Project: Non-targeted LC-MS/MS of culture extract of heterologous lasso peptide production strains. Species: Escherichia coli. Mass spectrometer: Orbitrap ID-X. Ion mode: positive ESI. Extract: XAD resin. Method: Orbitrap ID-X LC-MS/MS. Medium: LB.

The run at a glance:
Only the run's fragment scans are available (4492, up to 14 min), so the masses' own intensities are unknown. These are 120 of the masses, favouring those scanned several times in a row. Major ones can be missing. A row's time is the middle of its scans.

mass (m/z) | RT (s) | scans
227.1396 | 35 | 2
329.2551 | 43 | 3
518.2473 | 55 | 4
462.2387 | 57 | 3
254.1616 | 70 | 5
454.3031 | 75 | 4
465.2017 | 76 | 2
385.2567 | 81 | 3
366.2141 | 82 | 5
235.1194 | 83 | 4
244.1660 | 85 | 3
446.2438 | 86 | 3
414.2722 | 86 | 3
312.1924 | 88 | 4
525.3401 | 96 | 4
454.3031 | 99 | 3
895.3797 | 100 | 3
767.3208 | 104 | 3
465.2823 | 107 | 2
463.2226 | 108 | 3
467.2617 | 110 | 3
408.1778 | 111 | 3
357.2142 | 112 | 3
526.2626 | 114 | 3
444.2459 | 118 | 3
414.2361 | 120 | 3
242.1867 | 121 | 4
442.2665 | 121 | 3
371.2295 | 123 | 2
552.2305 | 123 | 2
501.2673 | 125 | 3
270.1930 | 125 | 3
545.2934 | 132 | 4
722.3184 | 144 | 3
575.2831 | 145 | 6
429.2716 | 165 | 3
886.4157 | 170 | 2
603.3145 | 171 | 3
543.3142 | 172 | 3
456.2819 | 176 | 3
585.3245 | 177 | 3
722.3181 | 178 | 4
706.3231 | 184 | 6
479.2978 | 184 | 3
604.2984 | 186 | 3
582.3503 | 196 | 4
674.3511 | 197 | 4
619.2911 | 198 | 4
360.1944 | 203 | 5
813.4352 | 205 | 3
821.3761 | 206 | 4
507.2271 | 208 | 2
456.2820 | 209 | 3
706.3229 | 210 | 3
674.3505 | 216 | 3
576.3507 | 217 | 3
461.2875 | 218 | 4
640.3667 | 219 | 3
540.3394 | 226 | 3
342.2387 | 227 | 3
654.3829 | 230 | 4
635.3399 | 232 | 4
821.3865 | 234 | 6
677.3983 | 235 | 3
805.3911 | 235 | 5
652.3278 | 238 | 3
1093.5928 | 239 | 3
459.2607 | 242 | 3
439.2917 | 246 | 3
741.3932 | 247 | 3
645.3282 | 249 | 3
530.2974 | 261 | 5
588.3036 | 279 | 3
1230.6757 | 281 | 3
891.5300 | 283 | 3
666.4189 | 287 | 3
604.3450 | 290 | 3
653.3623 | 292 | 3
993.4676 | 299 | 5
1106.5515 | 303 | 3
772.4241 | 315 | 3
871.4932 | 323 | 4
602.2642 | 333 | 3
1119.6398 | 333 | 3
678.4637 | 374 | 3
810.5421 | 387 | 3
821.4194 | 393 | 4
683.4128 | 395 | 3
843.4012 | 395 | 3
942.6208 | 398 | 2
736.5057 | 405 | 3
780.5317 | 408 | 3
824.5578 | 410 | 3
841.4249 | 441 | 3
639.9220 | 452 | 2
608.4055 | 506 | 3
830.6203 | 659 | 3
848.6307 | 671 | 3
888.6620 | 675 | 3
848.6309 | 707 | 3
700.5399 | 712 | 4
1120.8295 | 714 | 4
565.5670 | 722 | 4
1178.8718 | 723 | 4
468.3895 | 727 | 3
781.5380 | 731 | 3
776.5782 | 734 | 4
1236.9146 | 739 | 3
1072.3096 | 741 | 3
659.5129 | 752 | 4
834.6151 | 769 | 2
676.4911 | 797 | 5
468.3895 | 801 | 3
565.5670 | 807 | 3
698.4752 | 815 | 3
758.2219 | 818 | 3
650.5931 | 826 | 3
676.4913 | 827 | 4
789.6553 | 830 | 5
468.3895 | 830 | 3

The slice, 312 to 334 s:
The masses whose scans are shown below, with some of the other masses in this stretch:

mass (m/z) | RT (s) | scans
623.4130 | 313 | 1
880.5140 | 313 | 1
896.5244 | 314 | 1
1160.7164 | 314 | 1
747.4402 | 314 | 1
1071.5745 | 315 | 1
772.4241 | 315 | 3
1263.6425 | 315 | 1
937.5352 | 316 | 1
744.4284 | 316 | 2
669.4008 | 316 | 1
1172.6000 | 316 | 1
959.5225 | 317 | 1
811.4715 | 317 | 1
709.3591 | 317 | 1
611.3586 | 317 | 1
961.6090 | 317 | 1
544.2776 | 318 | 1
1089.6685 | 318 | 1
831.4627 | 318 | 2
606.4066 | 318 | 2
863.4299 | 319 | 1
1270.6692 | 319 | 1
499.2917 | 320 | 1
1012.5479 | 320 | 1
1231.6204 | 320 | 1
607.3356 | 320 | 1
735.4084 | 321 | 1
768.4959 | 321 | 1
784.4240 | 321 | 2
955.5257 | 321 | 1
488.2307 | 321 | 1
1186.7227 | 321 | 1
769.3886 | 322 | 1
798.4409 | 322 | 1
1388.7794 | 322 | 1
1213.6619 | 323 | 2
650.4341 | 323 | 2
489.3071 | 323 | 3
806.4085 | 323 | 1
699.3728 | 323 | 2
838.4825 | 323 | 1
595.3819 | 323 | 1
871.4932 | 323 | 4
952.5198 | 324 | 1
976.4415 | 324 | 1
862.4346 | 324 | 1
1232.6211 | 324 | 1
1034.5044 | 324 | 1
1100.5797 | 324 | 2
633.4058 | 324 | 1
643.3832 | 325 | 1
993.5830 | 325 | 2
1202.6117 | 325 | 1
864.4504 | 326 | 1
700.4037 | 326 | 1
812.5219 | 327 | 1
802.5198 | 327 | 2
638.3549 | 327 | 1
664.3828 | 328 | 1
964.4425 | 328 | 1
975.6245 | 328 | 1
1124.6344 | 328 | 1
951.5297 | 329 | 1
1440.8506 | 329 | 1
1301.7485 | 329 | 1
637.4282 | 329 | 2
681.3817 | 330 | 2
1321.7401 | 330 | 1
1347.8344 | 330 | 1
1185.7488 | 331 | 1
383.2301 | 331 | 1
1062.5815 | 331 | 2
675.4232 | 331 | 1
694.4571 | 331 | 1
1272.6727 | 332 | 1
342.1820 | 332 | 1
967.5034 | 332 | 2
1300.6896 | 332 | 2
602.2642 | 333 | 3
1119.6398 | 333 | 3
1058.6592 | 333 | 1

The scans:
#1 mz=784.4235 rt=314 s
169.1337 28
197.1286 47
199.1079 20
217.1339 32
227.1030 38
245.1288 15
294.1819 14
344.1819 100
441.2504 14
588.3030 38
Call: C39H58N7O10+; most likely C39H57N7O10 as [M+H]+. No structure assigned. (p = 0.96).
Possible structures for C39H57N7O10 [M+H]+ (probability):
  CC(C)C(NC(=O)C(CCC(=O)O)NC(=O)C1CCCN1C(=O)C(Cc1ccccc1)NC(=O)C1CCCN1C(=O)C(NC(=O)C1CCCN1)C(C)C)C(=O)O (in silico): 7%
  CC(C)C(N)C(=O)N1CCCC1C(=O)N1CCCC1C(=O)NC(Cc1ccccc1)C(=O)N1CCCC1C(=O)NC(CCC(=O)O)C(=O)NC(C(=O)O)C(C)C (in silico): 4%
  other: 89%
Assigned peaks:
  588.3030 C29H42N5O8+ (loss of C10H16N2O2)
  441.2504 C24H33N4O4+
  294.1819 C15H24N3O3+
  245.1288 C14H17N2O2+
  217.1339 C13H17N2O+
  199.1079 C9H15N2O3+
  197.1286 C10H17N2O2+
  169.1337 C9H17N2O+

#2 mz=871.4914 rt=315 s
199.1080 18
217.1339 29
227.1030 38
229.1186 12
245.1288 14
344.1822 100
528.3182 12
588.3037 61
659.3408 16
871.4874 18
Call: C43H67N8O11+; most likely C43H66N8O11 as [M+H]+. No structure assigned. (p = 0.80).
Assigned peaks:
  871.4874 C43H67N8O11+ (precursor)
  588.3037 C29H42N5O8+
  245.1288 C14H17N2O2+
  217.1339 C13H17N2O+
  199.1080 C9H15N2O3+

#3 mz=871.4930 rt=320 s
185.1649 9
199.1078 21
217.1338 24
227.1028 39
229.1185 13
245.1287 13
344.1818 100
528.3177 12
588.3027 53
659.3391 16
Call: C43H67N8O11+; most likely C43H66N8O11 as [M+H]+. No structure assigned. (p = 0.80).
Assigned peaks:
  659.3391 C32H47N6O9+
  588.3027 C29H42N5O8+
  245.1287 C14H17N2O2+
  229.1185 C10H17N2O4+
  227.1028 C10H15N2O4+
  217.1338 C13H17N2O+
  199.1078 C9H15N2O3+
  185.1649 C10H21N2O+

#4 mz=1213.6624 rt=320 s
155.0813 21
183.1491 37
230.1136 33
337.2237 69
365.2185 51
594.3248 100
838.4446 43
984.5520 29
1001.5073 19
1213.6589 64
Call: The ion is C61H89N12O14+. (p = 0.97).
Assigned peaks:
  1213.6589 C61H89N12O14+ (precursor)
  337.2237 C17H29N4O3+
  230.1136 C9H16N3O4+
  183.1491 C10H19N2O+
  155.0813 C7H11N2O2+

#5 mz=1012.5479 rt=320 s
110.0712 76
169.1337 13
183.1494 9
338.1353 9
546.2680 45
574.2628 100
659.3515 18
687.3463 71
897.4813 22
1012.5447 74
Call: C48H74N11O13+; most likely C48H73N11O13 as [M+H]+. No structure assigned. (p = 0.74).
Assigned peaks:
  1012.5447 C48H74N11O13+ (precursor)
  897.4813 C43H65N10O11+ (loss of C5H9NO2)
  183.1494 C10H19N2O+
  169.1337 C9H17N2O+
  110.0712 C5H8N3+

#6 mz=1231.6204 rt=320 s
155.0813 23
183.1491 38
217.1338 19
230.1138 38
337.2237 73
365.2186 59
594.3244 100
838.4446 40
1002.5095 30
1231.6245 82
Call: By mass alone: 155.0813 C7H11N2O2+.

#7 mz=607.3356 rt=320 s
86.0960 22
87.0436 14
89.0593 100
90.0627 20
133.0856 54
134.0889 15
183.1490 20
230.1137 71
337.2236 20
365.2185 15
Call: By mass alone: 89.0593 C4H9O2+, 87.0436 C4H7O2+, 86.0960 C5H12N+.

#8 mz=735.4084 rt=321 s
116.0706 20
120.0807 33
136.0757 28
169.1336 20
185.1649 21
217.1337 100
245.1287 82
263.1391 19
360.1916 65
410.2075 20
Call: C39H55N6O8+; most likely C39H54N6O8 as [M+H]+. No structure assigned. (p = 0.97).
Possible structures for C39H54N6O8 [M+H]+ (probability):
  CC(C)CC(N)C(=O)NC(C(=O)NC(Cc1ccc(O)cc1)C(=O)N1CCCC1C(=O)NC(Cc1ccccc1)C(=O)N1CCCC1C(=O)O)C(C)C: 51%
  other: 49%
Assigned peaks:
  410.2075 C23H28N3O4+
  360.1916 C19H26N3O4+
  263.1391 C14H19N2O3+
  245.1287 C14H17N2O2+
  217.1337 C13H17N2O+
  185.1649 C10H21N2O+
  169.1336 C9H17N2O+
  136.0757 C8H10NO+
  120.0807 C8H10N+
  116.0706 C5H10NO2+

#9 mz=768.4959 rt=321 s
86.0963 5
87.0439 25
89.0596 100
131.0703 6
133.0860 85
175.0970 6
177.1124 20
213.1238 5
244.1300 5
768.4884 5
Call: C34H74NO17+; most likely C34H70O17 as [M+NH4]+. No structure assigned. (p = 0.87). Class: Organooxygen compounds.
Possible structures for C34H70O17 [M+NH4]+ (probability):
  CCC(CO)(COCCOCCOCCOCCOCCOCCOCCO)COCCOCCOCCOCCOCCOCCOCCO (in silico): 7%
  CCC(COCCOCCOCCOCCO)(COCCOCCOCCOCCOCCO)COCCOCCOCCOCCOCCO (in silico): 4%
  other: 89%
Assigned peaks:
  768.4884 C34H74NO17+ (precursor)
  177.1124 C8H17O4+
  175.0970 C8H15O4+
  133.0860 C6H13O3+
  131.0703 C6H11O3+
  89.0596 C4H9O2+
  87.0439 C4H7O2+

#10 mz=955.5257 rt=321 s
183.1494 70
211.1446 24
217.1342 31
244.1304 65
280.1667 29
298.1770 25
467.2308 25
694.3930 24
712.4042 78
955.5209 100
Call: No confident match or formula.

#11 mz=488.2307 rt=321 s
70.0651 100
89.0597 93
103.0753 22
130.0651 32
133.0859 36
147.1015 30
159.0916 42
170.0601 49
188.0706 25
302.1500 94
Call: Tentatively NC(Cc1c[nH]c2ccccc12)C(=O)N1CCCC1C(=O)NC(Cc1c[nH]c2ccccc12)C(=O)O or a related isomer (C27H29N5O4, [M+H]+). (p = 0.60).
Assigned peaks:
  302.1500 C16H20N3O3+ (loss of C11H10N2O)
  188.0706 C11H10NO2+
  170.0601 C11H8NO+
  159.0916 C10H11N2+
  147.1015 C7H15O3+
  130.0651 C9H8N+
  103.0753 C5H11O2+
  70.0651 C4H8N+

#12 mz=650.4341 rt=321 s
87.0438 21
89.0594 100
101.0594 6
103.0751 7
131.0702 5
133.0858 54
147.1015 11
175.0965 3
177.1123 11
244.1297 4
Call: C29H64NO14+; most likely C29H60O14 as [M+NH4]+. No structure assigned. (p = 0.91).
Assigned peaks:
  177.1123 C8H17O4+
  147.1015 C7H15O3+
  133.0858 C6H13O3+
  131.0702 C6H11O3+
  103.0751 C5H11O2+
  101.0594 C5H9O2+
  89.0594 C4H9O2+
  87.0438 C4H7O2+

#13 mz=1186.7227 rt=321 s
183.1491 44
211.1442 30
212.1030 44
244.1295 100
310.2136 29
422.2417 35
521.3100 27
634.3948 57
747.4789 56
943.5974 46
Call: No confident match or formula.

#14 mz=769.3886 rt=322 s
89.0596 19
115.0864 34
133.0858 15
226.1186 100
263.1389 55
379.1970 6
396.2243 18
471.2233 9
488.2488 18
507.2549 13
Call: Tentative composition C37H53N8O10+. (p = 0.56).
Assigned peaks:
  263.1389 C14H19N2O3+
  226.1186 C10H16N3O3+
  115.0864 C5H11N2O+

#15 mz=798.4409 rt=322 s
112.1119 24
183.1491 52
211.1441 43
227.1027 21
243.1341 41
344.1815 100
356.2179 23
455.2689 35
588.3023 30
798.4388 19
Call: Tentative composition C40H60N7O10+. (p = 0.56).
Assigned peaks:
  798.4388 C40H60N7O10+ (precursor)
  588.3023 C29H42N5O8+
  455.2689 C30H35N2O2+
  243.1341 C11H19N2O4+
  227.1027 C10H15N2O4+
  211.1441 C11H19N2O2+
  183.1491 C10H19N2O+
  112.1119 C7H14N+

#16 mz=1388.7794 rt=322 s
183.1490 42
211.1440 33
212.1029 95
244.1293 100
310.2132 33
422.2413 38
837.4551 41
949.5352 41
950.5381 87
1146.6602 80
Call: Unknown.

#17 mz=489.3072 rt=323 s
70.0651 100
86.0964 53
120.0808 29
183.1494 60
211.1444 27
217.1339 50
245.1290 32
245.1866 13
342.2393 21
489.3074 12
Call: C26H41N4O5+; most likely C26H40N4O5 as [M+H]+. No structure assigned. (p = 0.99).
Possible structures for C26H40N4O5 [M+H]+ (probability):
  CCC(C)C(NC(=O)C(NC(=O)C1CCCN1C(=O)C(N)Cc1ccccc1)C(C)CC)C(=O)O (in silico): 8%
  CCC(C)C(NC(=O)C1CCCN1C(=O)C(N)Cc1ccccc1)C(=O)NC(CC(C)C)C(=O)O (in silico): 4%
  CCC(C)C(NC(=O)C(CC(C)C)NC(=O)C1CCCN1C(=O)C(N)Cc1ccccc1)C(=O)O (in silico): 3%
  other: 85%
Assigned peaks:
  489.3074 C26H41N4O5+ (precursor)
  342.2393 C17H32N3O4+ (loss of C9H9NO)
  245.1866 C12H25N2O3+
  245.1290 C14H17N2O2+
  217.1339 C13H17N2O+
  211.1444 C11H19N2O2+
  183.1494 C10H19N2O+
  120.0808 C8H10N+
  86.0964 C5H12N+
  70.0651 C4H8N+

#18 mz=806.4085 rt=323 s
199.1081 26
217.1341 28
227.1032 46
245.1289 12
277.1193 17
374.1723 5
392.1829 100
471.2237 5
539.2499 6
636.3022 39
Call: Elutes with scan 1, and the two masses fit one molecule, C39H57N7O10, as [M+H]+ there and [M+Na]+ here. Going by this scan only: C41H56N7O10+; most likely C41H55N7O10 as [M+H]+. No structure assigned. (p = 0.98).
Assigned peaks:
  636.3022 C33H42N5O8+ (loss of C8H14N2O2)
  539.2499 C28H35N4O7+
  245.1289 C14H17N2O2+
  217.1341 C13H17N2O+
  199.1081 C9H15N2O3+

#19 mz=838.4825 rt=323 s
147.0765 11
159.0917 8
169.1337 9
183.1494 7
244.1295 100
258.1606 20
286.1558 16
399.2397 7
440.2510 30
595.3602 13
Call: By mass alone: 169.1337 C9H17N2O+, 159.0917 C10H11N2+, 147.0765 C5H11N2O3+.

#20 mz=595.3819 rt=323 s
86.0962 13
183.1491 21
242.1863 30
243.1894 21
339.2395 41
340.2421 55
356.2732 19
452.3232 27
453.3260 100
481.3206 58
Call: By mass alone: 86.0962 C5H12N+.

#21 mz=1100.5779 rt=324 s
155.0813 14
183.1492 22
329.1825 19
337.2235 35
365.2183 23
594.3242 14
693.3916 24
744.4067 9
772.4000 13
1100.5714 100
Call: C55H78N11O13+; most likely C55H77N11O13 as [M+H]+. No structure assigned. (p = 0.96).
Assigned peaks:
  1100.5714 C55H78N11O13+ (precursor)
  337.2235 C17H29N4O3+
  183.1492 C10H19N2O+
  155.0813 C7H11N2O2+

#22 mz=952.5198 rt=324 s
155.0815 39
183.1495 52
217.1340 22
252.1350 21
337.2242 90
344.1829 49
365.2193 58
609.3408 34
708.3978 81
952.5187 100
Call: By mass alone: 155.0815 C7H11N2O2+.

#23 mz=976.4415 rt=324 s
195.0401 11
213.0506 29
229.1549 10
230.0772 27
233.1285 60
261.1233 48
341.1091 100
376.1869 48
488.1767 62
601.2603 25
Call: Tentative composition C47H62N9O14+. (p = 0.72).
Assigned peaks:
  261.1233 C14H17N2O3+
  233.1285 C13H17N2O2+
  230.0772 C8H12N3O5+
  229.1549 C11H21N2O3+
  213.0506 C8H9N2O5+
  195.0401 C8H7N2O4+

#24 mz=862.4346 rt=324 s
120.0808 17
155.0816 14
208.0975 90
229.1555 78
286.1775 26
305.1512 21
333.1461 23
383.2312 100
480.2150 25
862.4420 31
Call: By mass alone: 155.0816 C7H11N2O2+, 120.0808 C8H10N+.

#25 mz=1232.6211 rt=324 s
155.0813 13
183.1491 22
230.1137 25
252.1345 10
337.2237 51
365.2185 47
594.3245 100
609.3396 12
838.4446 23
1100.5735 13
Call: Neutral losses: C5H8O4 to 1100.5735. By mass alone: 155.0813 C7H11N2O2+.

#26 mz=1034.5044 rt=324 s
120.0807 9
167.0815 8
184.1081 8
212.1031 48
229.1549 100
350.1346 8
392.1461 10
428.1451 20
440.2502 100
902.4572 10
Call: By mass alone: 167.0815 C8H11N2O2+, 120.0807 C8H10N+.

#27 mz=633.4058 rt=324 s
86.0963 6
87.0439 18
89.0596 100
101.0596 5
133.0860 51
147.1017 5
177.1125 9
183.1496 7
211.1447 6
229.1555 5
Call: Elutes with scan 12, and the two masses fit one molecule, C29H60O14, as [M+NH4]+ there and [M+H]+ here. The ion is then C29H61O14+.
Assigned peaks:
  177.1125 C8H17O4+
  147.1017 C7H15O3+
  133.0860 C6H13O3+
  101.0596 C5H9O2+
  89.0596 C4H9O2+
  87.0439 C4H7O2+

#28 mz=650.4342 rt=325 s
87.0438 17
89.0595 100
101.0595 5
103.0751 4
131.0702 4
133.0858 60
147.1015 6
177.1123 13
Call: C29H64NO14+; most likely C29H60O14 as [M+NH4]+. No structure assigned. (p = 0.92). Class: Organooxygen compounds.
Assigned peaks:
  177.1123 C8H17O4+
  147.1015 C7H15O3+
  133.0858 C6H13O3+
  103.0751 C5H11O2+
  101.0595 C5H9O2+
  89.0595 C4H9O2+
  87.0438 C4H7O2+

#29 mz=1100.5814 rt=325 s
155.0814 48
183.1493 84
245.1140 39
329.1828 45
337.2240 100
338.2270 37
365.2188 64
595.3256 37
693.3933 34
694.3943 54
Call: C55H78N11O13+; most likely C55H77N11O13 as [M+H]+. No structure assigned. A better scan would help confirm this. (p = 0.90).
Assigned peaks:
  337.2240 C17H29N4O3+
  183.1493 C10H19N2O+
  155.0814 C7H11N2O2+

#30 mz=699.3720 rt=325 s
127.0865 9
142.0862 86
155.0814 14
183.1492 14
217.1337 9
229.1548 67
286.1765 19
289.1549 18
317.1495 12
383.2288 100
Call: Tentative formulas, best first: C41H49F2N4O4+ 0.40; C38H50F3N4O5+ 0.35; C34H55N2O13+ 0.09. By mass alone: 155.0814 C7H11N2O2+, 142.0862 C7H12NO2+, 127.0865 C6H11N2O+.

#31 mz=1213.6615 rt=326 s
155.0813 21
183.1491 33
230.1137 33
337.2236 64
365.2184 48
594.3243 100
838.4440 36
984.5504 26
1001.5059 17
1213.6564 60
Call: The ion is C61H89N12O14+. (p = 0.97).
Assigned peaks:
  1213.6564 C61H89N12O14+ (precursor)
  337.2236 C17H29N4O3+
  230.1137 C9H16N3O4+
  183.1491 C10H19N2O+
  155.0813 C7H11N2O2+

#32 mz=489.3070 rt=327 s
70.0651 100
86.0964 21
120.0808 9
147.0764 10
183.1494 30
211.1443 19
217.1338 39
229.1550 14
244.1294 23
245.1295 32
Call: C26H41N4O5+; most likely C26H40N4O5 as [M+H]+. No structure assigned. (p = 0.95).
Possible structures for C26H40N4O5 [M+H]+ (probability):
  CCC(C)C(NC(=O)C(NC(=O)C1CCCN1C(=O)C(N)Cc1ccccc1)C(C)CC)C(=O)O (in silico): 8%
  CCC(C)C(NC(=O)C1CCCN1C(=O)C(N)Cc1ccccc1)C(=O)NC(CC(C)C)C(=O)O (in silico): 4%
  CCC(C)C(NC(=O)C(CC(C)C)NC(=O)C1CCCN1C(=O)C(N)Cc1ccccc1)C(=O)O (in silico): 3%
  other: 85%
Assigned peaks:
  244.1294 C10H18N3O4+
  229.1550 C11H21N2O3+
  217.1338 C13H17N2O+
  211.1443 C11H19N2O2+
  183.1494 C10H19N2O+
  147.0764 C5H11N2O3+
  120.0808 C8H10N+
  86.0964 C5H12N+
  70.0651 C4H8N+

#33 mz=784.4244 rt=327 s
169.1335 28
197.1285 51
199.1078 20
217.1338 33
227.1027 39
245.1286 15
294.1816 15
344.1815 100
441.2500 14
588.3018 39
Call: C39H58N7O10+; most likely C39H57N7O10 as [M+H]+. No structure assigned. (p = 0.95). Class: Carboxylic acids and derivatives.
Possible structures for C39H57N7O10 [M+H]+ (probability):
  CC(C)C(NC(=O)C(CCC(=O)O)NC(=O)C1CCCN1C(=O)C(Cc1ccccc1)NC(=O)C1CCCN1C(=O)C(NC(=O)C1CCCN1)C(C)C)C(=O)O (in silico): 7%
  CC(C)C(N)C(=O)N1CCCC1C(=O)N1CCCC1C(=O)NC(Cc1ccccc1)C(=O)N1CCCC1C(=O)NC(CCC(=O)O)C(=O)NC(C(=O)O)C(C)C (in silico): 4%
  other: 89%
Assigned peaks:
  588.3018 C29H42N5O8+ (loss of C10H16N2O2)
  294.1816 C15H24N3O3+
  245.1286 C14H17N2O2+
  227.1027 C10H15N2O4+
  217.1338 C13H17N2O+
  199.1078 C9H15N2O3+
  197.1285 C10H17N2O2+
  169.1335 C9H17N2O+

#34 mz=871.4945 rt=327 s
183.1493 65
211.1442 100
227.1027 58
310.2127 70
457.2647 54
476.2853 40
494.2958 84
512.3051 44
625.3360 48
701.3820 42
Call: C43H67N8O11+; most likely C43H66N8O11 as [M+H]+. No structure assigned. A better scan would help confirm this. (p = 0.89).
Assigned peaks:
  310.2127 C16H28N3O3+
  227.1027 C10H15N2O4+
  211.1442 C11H19N2O2+
  183.1493 C10H19N2O+

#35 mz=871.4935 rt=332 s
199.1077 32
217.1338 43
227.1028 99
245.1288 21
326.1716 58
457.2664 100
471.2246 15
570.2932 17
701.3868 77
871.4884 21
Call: C43H67N8O11+; most likely C43H66N8O11 as [M+H]+. No structure assigned. (p = 0.97).
Assigned peaks:
  871.4884 C43H67N8O11+ (precursor)
  245.1288 C14H17N2O2+
  227.1028 C10H15N2O4+
  217.1338 C13H17N2O+
  199.1077 C9H15N2O3+

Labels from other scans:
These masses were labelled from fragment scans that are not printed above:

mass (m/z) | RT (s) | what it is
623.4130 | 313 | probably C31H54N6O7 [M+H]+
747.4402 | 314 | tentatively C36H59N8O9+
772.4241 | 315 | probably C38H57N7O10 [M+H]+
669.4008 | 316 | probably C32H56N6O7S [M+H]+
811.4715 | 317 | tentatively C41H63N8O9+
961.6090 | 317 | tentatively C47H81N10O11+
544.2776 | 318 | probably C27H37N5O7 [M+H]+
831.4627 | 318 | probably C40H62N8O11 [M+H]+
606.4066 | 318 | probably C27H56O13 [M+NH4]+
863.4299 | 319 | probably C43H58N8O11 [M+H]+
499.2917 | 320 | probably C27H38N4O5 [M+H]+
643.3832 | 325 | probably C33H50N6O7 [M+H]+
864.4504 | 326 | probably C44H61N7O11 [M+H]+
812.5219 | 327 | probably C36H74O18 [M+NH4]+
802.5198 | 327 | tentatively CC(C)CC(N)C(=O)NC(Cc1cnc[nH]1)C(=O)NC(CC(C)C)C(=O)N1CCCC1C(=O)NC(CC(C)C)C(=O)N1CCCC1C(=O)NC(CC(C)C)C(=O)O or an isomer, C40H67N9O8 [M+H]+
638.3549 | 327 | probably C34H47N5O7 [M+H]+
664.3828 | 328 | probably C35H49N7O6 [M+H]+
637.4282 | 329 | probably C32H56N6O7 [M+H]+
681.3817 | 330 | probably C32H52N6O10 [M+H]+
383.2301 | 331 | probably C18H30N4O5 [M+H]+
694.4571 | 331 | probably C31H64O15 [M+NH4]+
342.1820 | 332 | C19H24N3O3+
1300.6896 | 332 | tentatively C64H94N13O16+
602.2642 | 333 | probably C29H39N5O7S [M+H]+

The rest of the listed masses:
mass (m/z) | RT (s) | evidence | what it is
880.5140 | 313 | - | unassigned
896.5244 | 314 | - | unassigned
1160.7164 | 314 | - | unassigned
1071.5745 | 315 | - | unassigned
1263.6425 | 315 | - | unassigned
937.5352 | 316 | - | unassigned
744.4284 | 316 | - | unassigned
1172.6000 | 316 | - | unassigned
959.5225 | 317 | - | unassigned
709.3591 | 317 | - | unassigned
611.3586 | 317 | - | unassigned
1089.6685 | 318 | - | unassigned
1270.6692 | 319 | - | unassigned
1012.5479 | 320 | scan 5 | probably C48H73N11O13 [M+H]+
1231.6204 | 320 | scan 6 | unassigned
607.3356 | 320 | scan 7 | unassigned
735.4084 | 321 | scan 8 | probably C39H54N6O8 [M+H]+
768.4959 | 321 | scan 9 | probably C34H70O17 [M+NH4]+
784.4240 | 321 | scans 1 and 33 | probably C39H57N7O10 [M+H]+
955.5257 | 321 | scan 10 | unassigned
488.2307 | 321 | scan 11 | tentatively NC(Cc1c[nH]c2ccccc12)C(=O)N1CCCC1C(=O)NC(Cc1c[nH]c2ccccc12)C(=O)O or an isomer, C27H29N5O4 [M+H]+
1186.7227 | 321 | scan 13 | unassigned
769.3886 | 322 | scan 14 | tentatively C37H53N8O10+
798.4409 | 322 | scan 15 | tentatively C40H60N7O10+
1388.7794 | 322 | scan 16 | unassigned
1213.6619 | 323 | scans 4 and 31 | C61H89N12O14+
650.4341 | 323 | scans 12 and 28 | probably C29H60O14 [M+NH4]+
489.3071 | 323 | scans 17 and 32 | probably C26H40N4O5 [M+H]+
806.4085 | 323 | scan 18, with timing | probably C41H55N7O10 [M+H]+, though it may just be [M+Na]+ of the molecule that gives 784.4240 (C39H57N7O10)
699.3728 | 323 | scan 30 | unassigned
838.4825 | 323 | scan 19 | unassigned
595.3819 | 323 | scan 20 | unassigned
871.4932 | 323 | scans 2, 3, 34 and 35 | probably C43H66N8O11 [M+H]+
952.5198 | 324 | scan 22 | unassigned
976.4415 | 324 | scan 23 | tentatively C47H62N9O14+
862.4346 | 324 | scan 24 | unassigned
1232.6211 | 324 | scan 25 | unassigned
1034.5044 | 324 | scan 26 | unassigned
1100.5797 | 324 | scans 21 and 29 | probably C55H77N11O13 [M+H]+
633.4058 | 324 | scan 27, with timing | probably [M+H]+ of the molecule that gives 650.4341 (C29H60O14)
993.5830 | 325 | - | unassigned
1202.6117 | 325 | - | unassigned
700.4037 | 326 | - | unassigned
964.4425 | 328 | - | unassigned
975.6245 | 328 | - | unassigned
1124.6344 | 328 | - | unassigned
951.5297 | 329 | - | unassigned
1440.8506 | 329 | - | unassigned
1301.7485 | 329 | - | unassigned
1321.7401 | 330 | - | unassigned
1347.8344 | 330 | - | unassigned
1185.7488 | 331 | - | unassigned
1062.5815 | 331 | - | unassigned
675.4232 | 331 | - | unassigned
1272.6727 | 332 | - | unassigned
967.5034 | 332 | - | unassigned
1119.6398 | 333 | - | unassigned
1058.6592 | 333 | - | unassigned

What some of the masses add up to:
- At 323 s, 2 masses probably come from one molecule, C29H60O14: 650.4341 [M+NH4]+ and 633.4058 [M+H]+.